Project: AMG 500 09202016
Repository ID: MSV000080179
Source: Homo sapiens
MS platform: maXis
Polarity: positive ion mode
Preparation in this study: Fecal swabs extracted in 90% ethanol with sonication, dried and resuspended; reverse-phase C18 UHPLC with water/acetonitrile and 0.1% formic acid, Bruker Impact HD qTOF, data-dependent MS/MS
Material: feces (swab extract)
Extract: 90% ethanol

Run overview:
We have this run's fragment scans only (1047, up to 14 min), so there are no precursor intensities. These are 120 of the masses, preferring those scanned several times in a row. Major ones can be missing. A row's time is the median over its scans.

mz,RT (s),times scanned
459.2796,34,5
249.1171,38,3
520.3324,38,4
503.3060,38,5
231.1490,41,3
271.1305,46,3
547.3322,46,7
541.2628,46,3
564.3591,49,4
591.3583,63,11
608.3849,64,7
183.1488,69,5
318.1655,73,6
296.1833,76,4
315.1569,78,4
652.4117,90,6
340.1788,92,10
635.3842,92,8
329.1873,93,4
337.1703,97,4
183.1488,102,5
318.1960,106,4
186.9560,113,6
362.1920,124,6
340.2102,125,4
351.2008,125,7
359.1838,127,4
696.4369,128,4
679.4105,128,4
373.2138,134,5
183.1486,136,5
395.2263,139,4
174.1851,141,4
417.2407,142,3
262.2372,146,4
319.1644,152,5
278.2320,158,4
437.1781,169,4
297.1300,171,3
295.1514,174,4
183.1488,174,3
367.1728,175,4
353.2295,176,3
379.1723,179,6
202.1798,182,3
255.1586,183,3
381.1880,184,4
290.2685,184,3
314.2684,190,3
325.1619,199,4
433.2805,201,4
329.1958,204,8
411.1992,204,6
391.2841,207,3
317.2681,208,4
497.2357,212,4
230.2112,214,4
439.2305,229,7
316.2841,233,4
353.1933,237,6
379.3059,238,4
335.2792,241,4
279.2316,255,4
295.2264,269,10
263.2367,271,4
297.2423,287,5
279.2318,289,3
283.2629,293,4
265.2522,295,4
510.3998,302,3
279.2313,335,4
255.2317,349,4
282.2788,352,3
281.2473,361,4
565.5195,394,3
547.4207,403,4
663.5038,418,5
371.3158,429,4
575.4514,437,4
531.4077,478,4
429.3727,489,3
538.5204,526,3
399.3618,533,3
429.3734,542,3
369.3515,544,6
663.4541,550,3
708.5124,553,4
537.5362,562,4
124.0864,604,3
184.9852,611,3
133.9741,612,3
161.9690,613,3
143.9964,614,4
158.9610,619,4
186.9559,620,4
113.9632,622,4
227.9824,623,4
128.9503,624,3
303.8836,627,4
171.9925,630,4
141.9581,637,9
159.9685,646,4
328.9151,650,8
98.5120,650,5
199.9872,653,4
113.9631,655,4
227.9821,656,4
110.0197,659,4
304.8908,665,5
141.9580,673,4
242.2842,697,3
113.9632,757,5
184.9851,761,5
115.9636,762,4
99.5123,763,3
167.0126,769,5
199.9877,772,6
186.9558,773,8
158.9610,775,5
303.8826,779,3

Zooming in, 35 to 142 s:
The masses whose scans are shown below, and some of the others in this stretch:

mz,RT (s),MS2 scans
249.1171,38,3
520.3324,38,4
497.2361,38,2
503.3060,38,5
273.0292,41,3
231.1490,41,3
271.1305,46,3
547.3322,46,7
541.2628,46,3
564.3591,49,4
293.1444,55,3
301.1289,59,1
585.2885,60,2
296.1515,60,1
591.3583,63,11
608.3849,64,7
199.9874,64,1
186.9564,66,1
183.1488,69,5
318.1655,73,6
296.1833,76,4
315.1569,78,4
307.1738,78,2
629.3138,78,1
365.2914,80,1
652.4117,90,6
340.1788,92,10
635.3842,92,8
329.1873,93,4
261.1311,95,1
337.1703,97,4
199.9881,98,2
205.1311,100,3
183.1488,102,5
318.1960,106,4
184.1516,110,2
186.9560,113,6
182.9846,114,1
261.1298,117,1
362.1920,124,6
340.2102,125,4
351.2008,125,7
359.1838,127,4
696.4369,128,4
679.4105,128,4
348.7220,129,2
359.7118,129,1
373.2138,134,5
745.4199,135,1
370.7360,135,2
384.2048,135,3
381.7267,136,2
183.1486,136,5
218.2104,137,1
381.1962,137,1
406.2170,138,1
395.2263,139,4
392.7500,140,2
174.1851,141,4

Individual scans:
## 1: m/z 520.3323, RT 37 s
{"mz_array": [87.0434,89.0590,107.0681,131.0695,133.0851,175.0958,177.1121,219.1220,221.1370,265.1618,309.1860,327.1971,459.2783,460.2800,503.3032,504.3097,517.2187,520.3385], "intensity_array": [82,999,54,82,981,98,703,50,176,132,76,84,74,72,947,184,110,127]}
Likely undecaethylene glycol, OCCOCCOCCOCCOCCOCCOCCOCCOCCOCCOCCO (C22H46O12, [M+NH4]+). Class: Organooxygen compounds.
Peak assignments: 503.3032 C22H47O12+ (loss of NH3); 459.2783 C20H43O11+ from *OCCOCCOCCOCCOCCOCCOCCOCCOCCOCCO; 221.1370 C10H21O5+ from *CCOCCOCCOCCOCCO; 219.1220 C10H19O5+; 177.1121 C8H17O4+ from *CCOCCOCCOCCO; 175.0958 C8H15O4+; 133.0851 C6H13O3+ from *CCOCCOCCO; 131.0695 C6H11O3+; 89.0590 C4H9O2+ from *CCOCCO; 87.0434 C4H7O2+
Candidates for C22H46O12 [M+NH4]+, with the chance of each: undecaethylene glycol, OCCOCCOCCOCCOCCOCCOCCOCCOCCOCCOCCO: 0.83; something else: 0.17

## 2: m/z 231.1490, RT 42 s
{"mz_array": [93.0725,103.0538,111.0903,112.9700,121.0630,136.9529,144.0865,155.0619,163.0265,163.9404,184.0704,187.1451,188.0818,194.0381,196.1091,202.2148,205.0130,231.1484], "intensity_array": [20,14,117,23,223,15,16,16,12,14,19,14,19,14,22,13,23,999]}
Ion formula probably C14H19N2O+. The call may need more than this one scan.

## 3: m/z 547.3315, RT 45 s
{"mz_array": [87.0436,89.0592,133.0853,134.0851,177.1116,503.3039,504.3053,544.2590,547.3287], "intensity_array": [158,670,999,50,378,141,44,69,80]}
[M+H]+ of C24H50O13; best candidate, uncertain: dodecaethylene glycol, OCCOCCOCCOCCOCCOCCOCCOCCOCCOCCOCCOCCO. Class: Organooxygen compounds.
Peak assignments: 547.3287 C24H51O13+ precursor; 503.3039 C22H47O12+ (loss of C2H4O); 177.1116 C8H17O4+; 133.0853 C6H13O3+; 89.0592 C4H9O2+; 87.0436 C4H7O2+
Candidates for C24H50O13 [M+H]+, with the chance of each: dodecaethylene glycol, OCCOCCOCCOCCOCCOCCOCCOCCOCCOCCOCCOCCO: 0.67; something else: 0.33

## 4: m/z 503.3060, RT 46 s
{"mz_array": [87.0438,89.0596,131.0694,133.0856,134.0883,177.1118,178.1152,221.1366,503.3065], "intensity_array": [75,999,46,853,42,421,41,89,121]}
Comes out with scan 1, and the two masses fit one molecule, C22H46O12, as [M+NH4]+ there and [M+H]+ here. Putatively undecaethylene glycol (C22H46O12, [M+H]+): OCCOCCOCCOCCOCCOCCOCCOCCOCCOCCOCCO. Belongs to Organic oxygen compounds > Organooxygen compounds.
Peak assignments: 503.3065 C22H47O12+ precursor; 221.1366 C10H21O5+ from *CCOCCOCCOCCOCCO; 177.1118 C8H17O4+ from *CCOCCOCCOCCO; 133.0856 C6H13O3+ from *CCOCCOCCO; 131.0694 C6H11O3+; 89.0596 C4H9O2+ from *CCOCCO; 87.0438 C4H7O2+

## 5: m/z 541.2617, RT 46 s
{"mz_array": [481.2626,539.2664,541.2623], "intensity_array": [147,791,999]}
Ion formula probably C22H46KO12+. This ion alone may not settle the call.

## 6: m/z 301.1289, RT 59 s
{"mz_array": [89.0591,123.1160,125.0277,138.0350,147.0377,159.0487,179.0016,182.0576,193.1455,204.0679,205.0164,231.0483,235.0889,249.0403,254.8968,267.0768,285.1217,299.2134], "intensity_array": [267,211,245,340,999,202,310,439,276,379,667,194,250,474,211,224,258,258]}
Low-mass fragments fit 123.1160 C9H15+, 89.0591 C4H9O2+. Often a marker: 89.0591 (polyethylene glycol unit); isomers are possible.

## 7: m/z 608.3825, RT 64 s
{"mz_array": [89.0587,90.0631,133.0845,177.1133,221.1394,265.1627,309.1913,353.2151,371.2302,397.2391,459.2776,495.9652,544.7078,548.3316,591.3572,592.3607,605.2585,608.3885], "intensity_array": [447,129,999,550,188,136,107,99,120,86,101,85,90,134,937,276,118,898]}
Not annotated.

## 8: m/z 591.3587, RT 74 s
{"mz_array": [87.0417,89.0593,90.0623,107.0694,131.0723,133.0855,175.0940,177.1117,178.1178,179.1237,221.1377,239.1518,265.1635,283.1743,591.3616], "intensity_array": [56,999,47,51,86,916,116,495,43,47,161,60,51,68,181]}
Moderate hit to HO-PEG13-OH, OCCOCCOCCOCCOCCOCCOCCOCCOCCOCCOCCOCCOCCO; C26H54O14 as [M+H]+. The formula is firmer than the structure.
Peak assignments: 591.3616 C26H55O14+ precursor; 265.1635 C12H25O6+; 221.1377 C10H21O5+; 177.1117 C8H17O4+; 133.0855 C6H13O3+; 89.0593 C4H9O2+

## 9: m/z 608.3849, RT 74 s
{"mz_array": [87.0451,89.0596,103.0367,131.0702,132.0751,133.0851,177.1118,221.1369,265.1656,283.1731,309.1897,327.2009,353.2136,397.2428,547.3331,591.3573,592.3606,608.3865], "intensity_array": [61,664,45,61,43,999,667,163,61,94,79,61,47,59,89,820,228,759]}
Appears at about the same time as scan 8, and the two masses fit one molecule, C26H54O14, as [M+H]+ there and [M+NH4]+ here. Tentative: HO-PEG13-OH (C26H54O14, [M+NH4]+), OCCOCCOCCOCCOCCOCCOCCOCCOCCOCCOCCOCCOCCO, or a close isomer.
Peak assignments: 608.3865 C26H58NO14+ precursor; 221.1369 C10H21O5+; 177.1118 C8H17O4+; 133.0851 C6H13O3+; 89.0596 C4H9O2+

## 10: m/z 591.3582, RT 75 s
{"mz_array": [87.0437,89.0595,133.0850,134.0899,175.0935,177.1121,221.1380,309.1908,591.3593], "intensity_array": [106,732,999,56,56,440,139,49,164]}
[M+H]+ of HO-PEG13-OH (C26H54O14); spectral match. OCCOCCOCCOCCOCCOCCOCCOCCOCCOCCOCCOCCOCCO.
Peak assignments: 591.3593 C26H55O14+ precursor; 221.1380 C10H21O5+ from *CCOCCOCCOCCOCCO; 177.1121 C8H17O4+ from *CCOCCOCCOCCO; 133.0850 C6H13O3+ from *CCOCCOCCO; 89.0595 C4H9O2+ from *CCOCCO; 87.0437 C4H7O2+

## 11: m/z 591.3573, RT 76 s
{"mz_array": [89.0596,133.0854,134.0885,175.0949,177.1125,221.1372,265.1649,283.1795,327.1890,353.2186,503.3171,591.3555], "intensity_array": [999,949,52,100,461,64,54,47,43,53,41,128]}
Best structure, with high confidence: HO-PEG13-OH, OCCOCCOCCOCCOCCOCCOCCOCCOCCOCCOCCOCCOCCO (C26H54O14, [M+H]+). Class: Organooxygen compounds.
Peak assignments: 591.3555 C26H55O14+ precursor; 221.1372 C10H21O5+ from *CCOCCOCCOCCOCCO; 175.0949 C8H15O4+; 133.0854 C6H13O3+ from *CCOCCOCCO; 89.0596 C4H9O2+ from *CCOCCO
Candidates for C26H54O14 [M+H]+, with the chance of each: HO-PEG13-OH, OCCOCCOCCOCCOCCOCCOCCOCCOCCOCCOCCOCCOCCO: 0.93; something else: 0.07

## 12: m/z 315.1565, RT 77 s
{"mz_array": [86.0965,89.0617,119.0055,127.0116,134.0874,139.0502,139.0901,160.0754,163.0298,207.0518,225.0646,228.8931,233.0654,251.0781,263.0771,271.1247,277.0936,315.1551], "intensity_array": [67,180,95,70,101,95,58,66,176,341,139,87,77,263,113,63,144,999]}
Low-mass fragments fit 139.0502 C6H7N2O2+, 86.0965 C5H12N+. Often a marker: 86.0965 (leucine or isoleucine immonium); isomers are possible.

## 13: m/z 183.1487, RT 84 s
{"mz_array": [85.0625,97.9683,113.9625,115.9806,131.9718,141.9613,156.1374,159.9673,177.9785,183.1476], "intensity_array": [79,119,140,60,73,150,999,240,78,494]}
Likely formula C10H18N2O ([M+H]+, ion C10H19N2O+).
Peak assignments: 183.1476 C10H19N2O+ precursor; 156.1374 C9H18NO+ (loss of HCN)

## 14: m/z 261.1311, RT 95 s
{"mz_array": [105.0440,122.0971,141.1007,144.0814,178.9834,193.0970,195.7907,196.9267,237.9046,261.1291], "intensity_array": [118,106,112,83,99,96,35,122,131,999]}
The ion is C10H22NaO6+. This ion alone may not settle the call.

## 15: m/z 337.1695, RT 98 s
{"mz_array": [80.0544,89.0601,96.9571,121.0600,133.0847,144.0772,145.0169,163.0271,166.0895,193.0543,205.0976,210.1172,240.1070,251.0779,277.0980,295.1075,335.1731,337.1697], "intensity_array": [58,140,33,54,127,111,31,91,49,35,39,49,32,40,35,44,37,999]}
No annotation.

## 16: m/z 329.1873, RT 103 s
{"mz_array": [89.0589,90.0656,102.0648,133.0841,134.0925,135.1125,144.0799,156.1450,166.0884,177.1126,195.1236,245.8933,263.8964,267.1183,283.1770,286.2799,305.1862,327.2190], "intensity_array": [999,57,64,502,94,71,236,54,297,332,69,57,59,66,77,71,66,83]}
Low-mass fragments fit 135.1125 C5H15N2O2+, 89.0589 C4H9O2+. Often a marker: 89.0589 (polyethylene glycol unit); isomers are possible.

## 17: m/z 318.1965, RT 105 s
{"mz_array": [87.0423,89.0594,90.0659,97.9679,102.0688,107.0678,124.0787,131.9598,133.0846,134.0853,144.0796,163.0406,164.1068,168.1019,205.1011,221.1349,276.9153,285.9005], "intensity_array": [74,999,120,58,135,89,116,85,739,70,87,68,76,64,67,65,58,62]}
Low-mass fragments fit 89.0594 C4H9O2+. Often a marker: 89.0594 (polyethylene glycol unit); isomers are possible.

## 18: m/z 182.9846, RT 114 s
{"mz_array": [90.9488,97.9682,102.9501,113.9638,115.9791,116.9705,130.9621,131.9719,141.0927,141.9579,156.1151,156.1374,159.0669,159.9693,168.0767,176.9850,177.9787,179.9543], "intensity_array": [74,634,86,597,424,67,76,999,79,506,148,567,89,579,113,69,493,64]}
Likely inorganic or metal-containing ion.

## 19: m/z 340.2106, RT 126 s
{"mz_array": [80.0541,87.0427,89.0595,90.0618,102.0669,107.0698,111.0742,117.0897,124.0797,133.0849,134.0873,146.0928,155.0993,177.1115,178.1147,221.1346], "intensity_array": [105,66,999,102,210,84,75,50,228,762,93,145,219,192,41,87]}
Ion formula probably C18H30NO5+. This scan alone may not settle the call.
Peak assignments: 117.0897 C6H13O2+; 107.0698 C4H11O3+; 87.0427 C4H7O2+

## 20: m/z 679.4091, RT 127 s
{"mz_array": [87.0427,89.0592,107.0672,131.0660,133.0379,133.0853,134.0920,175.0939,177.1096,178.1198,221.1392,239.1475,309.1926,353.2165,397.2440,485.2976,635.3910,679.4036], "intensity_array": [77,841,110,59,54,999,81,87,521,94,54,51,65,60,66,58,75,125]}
Likely HO-PEG15-OH, OCCOCCOCCOCCOCCOCCOCCOCCOCCOCCOCCOCCOCCOCCOCCO (C30H62O16, [M+H]+). Class: Organooxygen compounds. This scan alone may not settle the call.
Peak assignments: 679.4036 C30H63O16+ precursor; 353.2165 C16H33O8+ from *CCOCCOCCOCCOCCOCCOCCOCCO; 239.1475 C10H23O6+ from *OCCOCCOCCOCCOCCO; 133.0853 C6H13O3+ from *CCOCCOCCO; 89.0592 C4H9O2+ from *CCOCCO; 87.0427 C4H7O2+
Candidates for C30H62O16 [M+H]+, with the chance of each: HO-PEG15-OH, OCCOCCOCCOCCOCCOCCOCCOCCOCCOCCOCCOCCOCCOCCOCCO: 0.79; something else: 0.21

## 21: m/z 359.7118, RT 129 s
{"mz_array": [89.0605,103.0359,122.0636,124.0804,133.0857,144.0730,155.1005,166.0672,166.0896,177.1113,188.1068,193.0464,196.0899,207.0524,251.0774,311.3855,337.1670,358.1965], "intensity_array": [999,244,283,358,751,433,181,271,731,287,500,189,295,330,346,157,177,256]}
Low-mass fragments fit 133.0857 C6H13O3+. Often a marker: 133.0857 (polyethylene glycol unit); isomers are possible.

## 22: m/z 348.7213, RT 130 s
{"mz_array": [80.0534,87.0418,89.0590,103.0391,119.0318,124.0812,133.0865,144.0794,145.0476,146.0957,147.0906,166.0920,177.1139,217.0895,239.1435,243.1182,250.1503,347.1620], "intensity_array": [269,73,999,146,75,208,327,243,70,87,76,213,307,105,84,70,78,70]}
Low-mass fragments fit 147.0906 C9H11N2+, 146.0957 C10H12N+, 103.0391 C4H7O3+, 89.0590 C4H9O2+. Often a marker: 89.0590 (polyethylene glycol unit); isomers are possible.

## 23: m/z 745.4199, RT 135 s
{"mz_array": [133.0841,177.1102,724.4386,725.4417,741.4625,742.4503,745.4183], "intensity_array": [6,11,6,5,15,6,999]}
Ion formula probably C32H66NaO17+. This ion alone may not settle the call.

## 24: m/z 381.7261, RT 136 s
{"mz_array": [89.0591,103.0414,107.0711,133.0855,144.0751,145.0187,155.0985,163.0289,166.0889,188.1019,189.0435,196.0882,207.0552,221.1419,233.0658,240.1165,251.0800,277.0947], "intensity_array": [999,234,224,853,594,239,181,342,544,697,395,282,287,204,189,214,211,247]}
Low-mass fragments fit 133.0855 C6H13O3+, 89.0591 C4H9O2+. Often a marker: 133.0855 (polyethylene glycol unit), 89.0591 (polyethylene glycol unit); isomers are possible.

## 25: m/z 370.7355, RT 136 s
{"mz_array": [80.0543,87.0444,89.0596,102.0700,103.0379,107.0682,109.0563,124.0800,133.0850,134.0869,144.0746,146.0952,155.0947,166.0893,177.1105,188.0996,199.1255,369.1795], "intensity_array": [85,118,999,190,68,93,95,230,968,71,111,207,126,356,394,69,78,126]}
Low-mass fragments fit 133.0850 C6H13O3+, 89.0596 C4H9O2+. Often a marker: 133.0850 (polyethylene glycol unit), 89.0596 (polyethylene glycol unit); isomers are possible.

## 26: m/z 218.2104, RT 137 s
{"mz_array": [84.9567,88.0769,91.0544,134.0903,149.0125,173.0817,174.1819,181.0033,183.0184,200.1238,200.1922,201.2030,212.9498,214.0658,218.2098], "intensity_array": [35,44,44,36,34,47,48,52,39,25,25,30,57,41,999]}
Ion formula probably C12H28NO2+. This scan alone may not settle the call.

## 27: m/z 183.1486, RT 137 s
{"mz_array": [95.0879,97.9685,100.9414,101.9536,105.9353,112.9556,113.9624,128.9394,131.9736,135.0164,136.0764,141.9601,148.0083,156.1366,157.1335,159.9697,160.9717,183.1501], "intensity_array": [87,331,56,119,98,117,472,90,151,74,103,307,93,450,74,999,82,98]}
Likely inorganic or metal-containing ion.

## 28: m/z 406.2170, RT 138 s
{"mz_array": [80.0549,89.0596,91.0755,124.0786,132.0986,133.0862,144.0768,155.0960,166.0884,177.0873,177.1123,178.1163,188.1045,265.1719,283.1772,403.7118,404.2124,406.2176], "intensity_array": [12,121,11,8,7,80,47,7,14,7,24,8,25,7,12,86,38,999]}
Low-mass fragments fit 91.0755 C4H11O2+, 89.0596 C4H9O2+. Often a marker: 89.0596 (polyethylene glycol unit); isomers are possible.

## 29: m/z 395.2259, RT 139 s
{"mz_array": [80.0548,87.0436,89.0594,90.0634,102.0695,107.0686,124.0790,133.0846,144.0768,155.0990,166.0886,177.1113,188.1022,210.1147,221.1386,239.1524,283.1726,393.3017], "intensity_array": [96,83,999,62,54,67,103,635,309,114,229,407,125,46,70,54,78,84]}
Ion formula probably C18H35O9+. This scan alone may not settle the call.
Peak assignments: 177.1113 C8H17O4+; 133.0846 C6H13O3+; 89.0594 C4H9O2+; 87.0436 C4H7O2+

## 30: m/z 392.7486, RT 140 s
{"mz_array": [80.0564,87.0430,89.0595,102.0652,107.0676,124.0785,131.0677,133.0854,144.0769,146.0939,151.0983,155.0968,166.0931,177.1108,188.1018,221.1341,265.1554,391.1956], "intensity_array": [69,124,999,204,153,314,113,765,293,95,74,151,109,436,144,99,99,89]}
Low-mass fragments fit 133.0854 C6H13O3+, 102.0652 C3H8N3O+, 89.0595 C4H9O2+. Often a marker: 133.0854 (polyethylene glycol unit), 89.0595 (polyethylene glycol unit); isomers are possible.

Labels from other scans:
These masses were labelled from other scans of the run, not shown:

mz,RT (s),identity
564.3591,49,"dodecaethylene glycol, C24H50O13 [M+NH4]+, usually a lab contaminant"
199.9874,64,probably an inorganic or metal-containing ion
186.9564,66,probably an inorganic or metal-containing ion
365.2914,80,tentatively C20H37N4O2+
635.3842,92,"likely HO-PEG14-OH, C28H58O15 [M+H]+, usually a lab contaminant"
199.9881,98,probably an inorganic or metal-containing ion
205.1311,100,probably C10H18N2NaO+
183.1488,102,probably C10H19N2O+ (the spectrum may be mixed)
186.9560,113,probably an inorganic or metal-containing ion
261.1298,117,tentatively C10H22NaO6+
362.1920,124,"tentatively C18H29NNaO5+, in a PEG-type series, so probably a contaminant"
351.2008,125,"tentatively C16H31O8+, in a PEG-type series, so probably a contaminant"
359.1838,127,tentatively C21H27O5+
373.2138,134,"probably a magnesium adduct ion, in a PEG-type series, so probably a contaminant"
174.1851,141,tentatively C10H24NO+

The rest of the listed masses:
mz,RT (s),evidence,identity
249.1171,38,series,"likely a PEG-type polymer or detergent, in a series 44.026 Da apart in neutral mass"
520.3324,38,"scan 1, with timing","probably [M+NH4]+ of the molecule that gives 503.3060 (putatively undecaethylene glycol), usually a lab contaminant"
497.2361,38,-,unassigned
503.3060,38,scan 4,"putatively undecaethylene glycol, C22H46O12 [M+H]+, usually a lab contaminant"
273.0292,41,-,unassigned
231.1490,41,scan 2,tentatively C14H19N2O+
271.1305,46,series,"likely a PEG-type polymer or detergent, in a series 44.026 Da apart in neutral mass"
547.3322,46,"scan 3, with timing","probably [M+H]+ of the molecule that gives 564.3591 (dodecaethylene glycol), usually a lab contaminant"
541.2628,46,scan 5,tentatively C22H46KO12+
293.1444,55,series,"likely a PEG-type polymer or detergent, in a series 44.026 Da apart in neutral mass"
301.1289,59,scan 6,unassigned
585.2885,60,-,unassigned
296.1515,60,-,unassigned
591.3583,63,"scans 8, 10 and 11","putatively HO-PEG13-OH, C26H54O14 [M+H]+, usually a lab contaminant"
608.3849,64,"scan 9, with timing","probably [M+NH4]+ of the molecule that gives 591.3583 (putatively HO-PEG13-OH), usually a lab contaminant"
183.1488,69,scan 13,probably C10H18N2O [M+H]+
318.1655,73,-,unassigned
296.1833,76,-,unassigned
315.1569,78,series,"likely a PEG-type polymer or detergent, in a series 44.026 Da apart in neutral mass"
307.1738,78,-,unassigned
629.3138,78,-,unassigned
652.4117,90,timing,"probably [M+NH4]+ of the molecule that gives 635.3842 (likely HO-PEG14-OH), usually a lab contaminant"
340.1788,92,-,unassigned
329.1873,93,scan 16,unassigned
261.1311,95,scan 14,probably C10H22NaO6+
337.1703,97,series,"likely a PEG-type polymer or detergent, in a series 44.026 Da apart in neutral mass"
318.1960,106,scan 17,unassigned
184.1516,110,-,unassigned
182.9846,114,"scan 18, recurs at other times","probably an inorganic or metal-containing ion (perhaps background, or a peak's tail)"
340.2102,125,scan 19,tentatively C18H30NO5+
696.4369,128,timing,"probably [M+NH4]+ of the molecule that gives 679.4105 (likely HO-PEG15-OH), usually a lab contaminant"
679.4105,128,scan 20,"likely HO-PEG15-OH, C30H62O16 [M+H]+, usually a lab contaminant"
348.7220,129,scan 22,unassigned
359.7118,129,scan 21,unassigned
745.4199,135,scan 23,tentatively C32H66NaO17+
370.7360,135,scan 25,unassigned
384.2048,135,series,"likely a PEG-type polymer or detergent, in a series 44.026 Da apart in neutral mass"
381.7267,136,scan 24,unassigned
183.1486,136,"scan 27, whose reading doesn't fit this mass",unassigned
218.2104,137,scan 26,tentatively C12H28NO2+
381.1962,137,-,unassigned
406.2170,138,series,"likely a PEG-type polymer or detergent, in a series 44.026 Da apart in neutral mass"
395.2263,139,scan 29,"tentatively C18H35O9+, in a PEG-type series, so probably a contaminant"
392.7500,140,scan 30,unassigned

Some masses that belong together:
- At 38 s, 2 masses probably come from one molecule, putatively undecaethylene glycol (C22H46O12), usually a lab contaminant: 503.3060 [M+H]+ and 520.3324 [M+NH4]+.
- At 49 s, 2 masses probably come from one molecule, dodecaethylene glycol (C24H50O13), usually a lab contaminant: 564.3591 [M+NH4]+ and 547.3322 [M+H]+.
- At 63 s, 2 masses probably come from one molecule, putatively HO-PEG13-OH (C26H54O14), usually a lab contaminant: 591.3583 [M+H]+ and 608.3849 [M+NH4]+.
- At 92 s, 2 masses probably come from one molecule, likely HO-PEG14-OH (C28H58O15), usually a lab contaminant: 635.3842 [M+H]+ and 652.4117 [M+NH4]+.
- At 128 s, 2 masses probably come from one molecule, likely HO-PEG15-OH (C30H62O16), usually a lab contaminant: 679.4105 [M+H]+ and 696.4369 [M+NH4]+.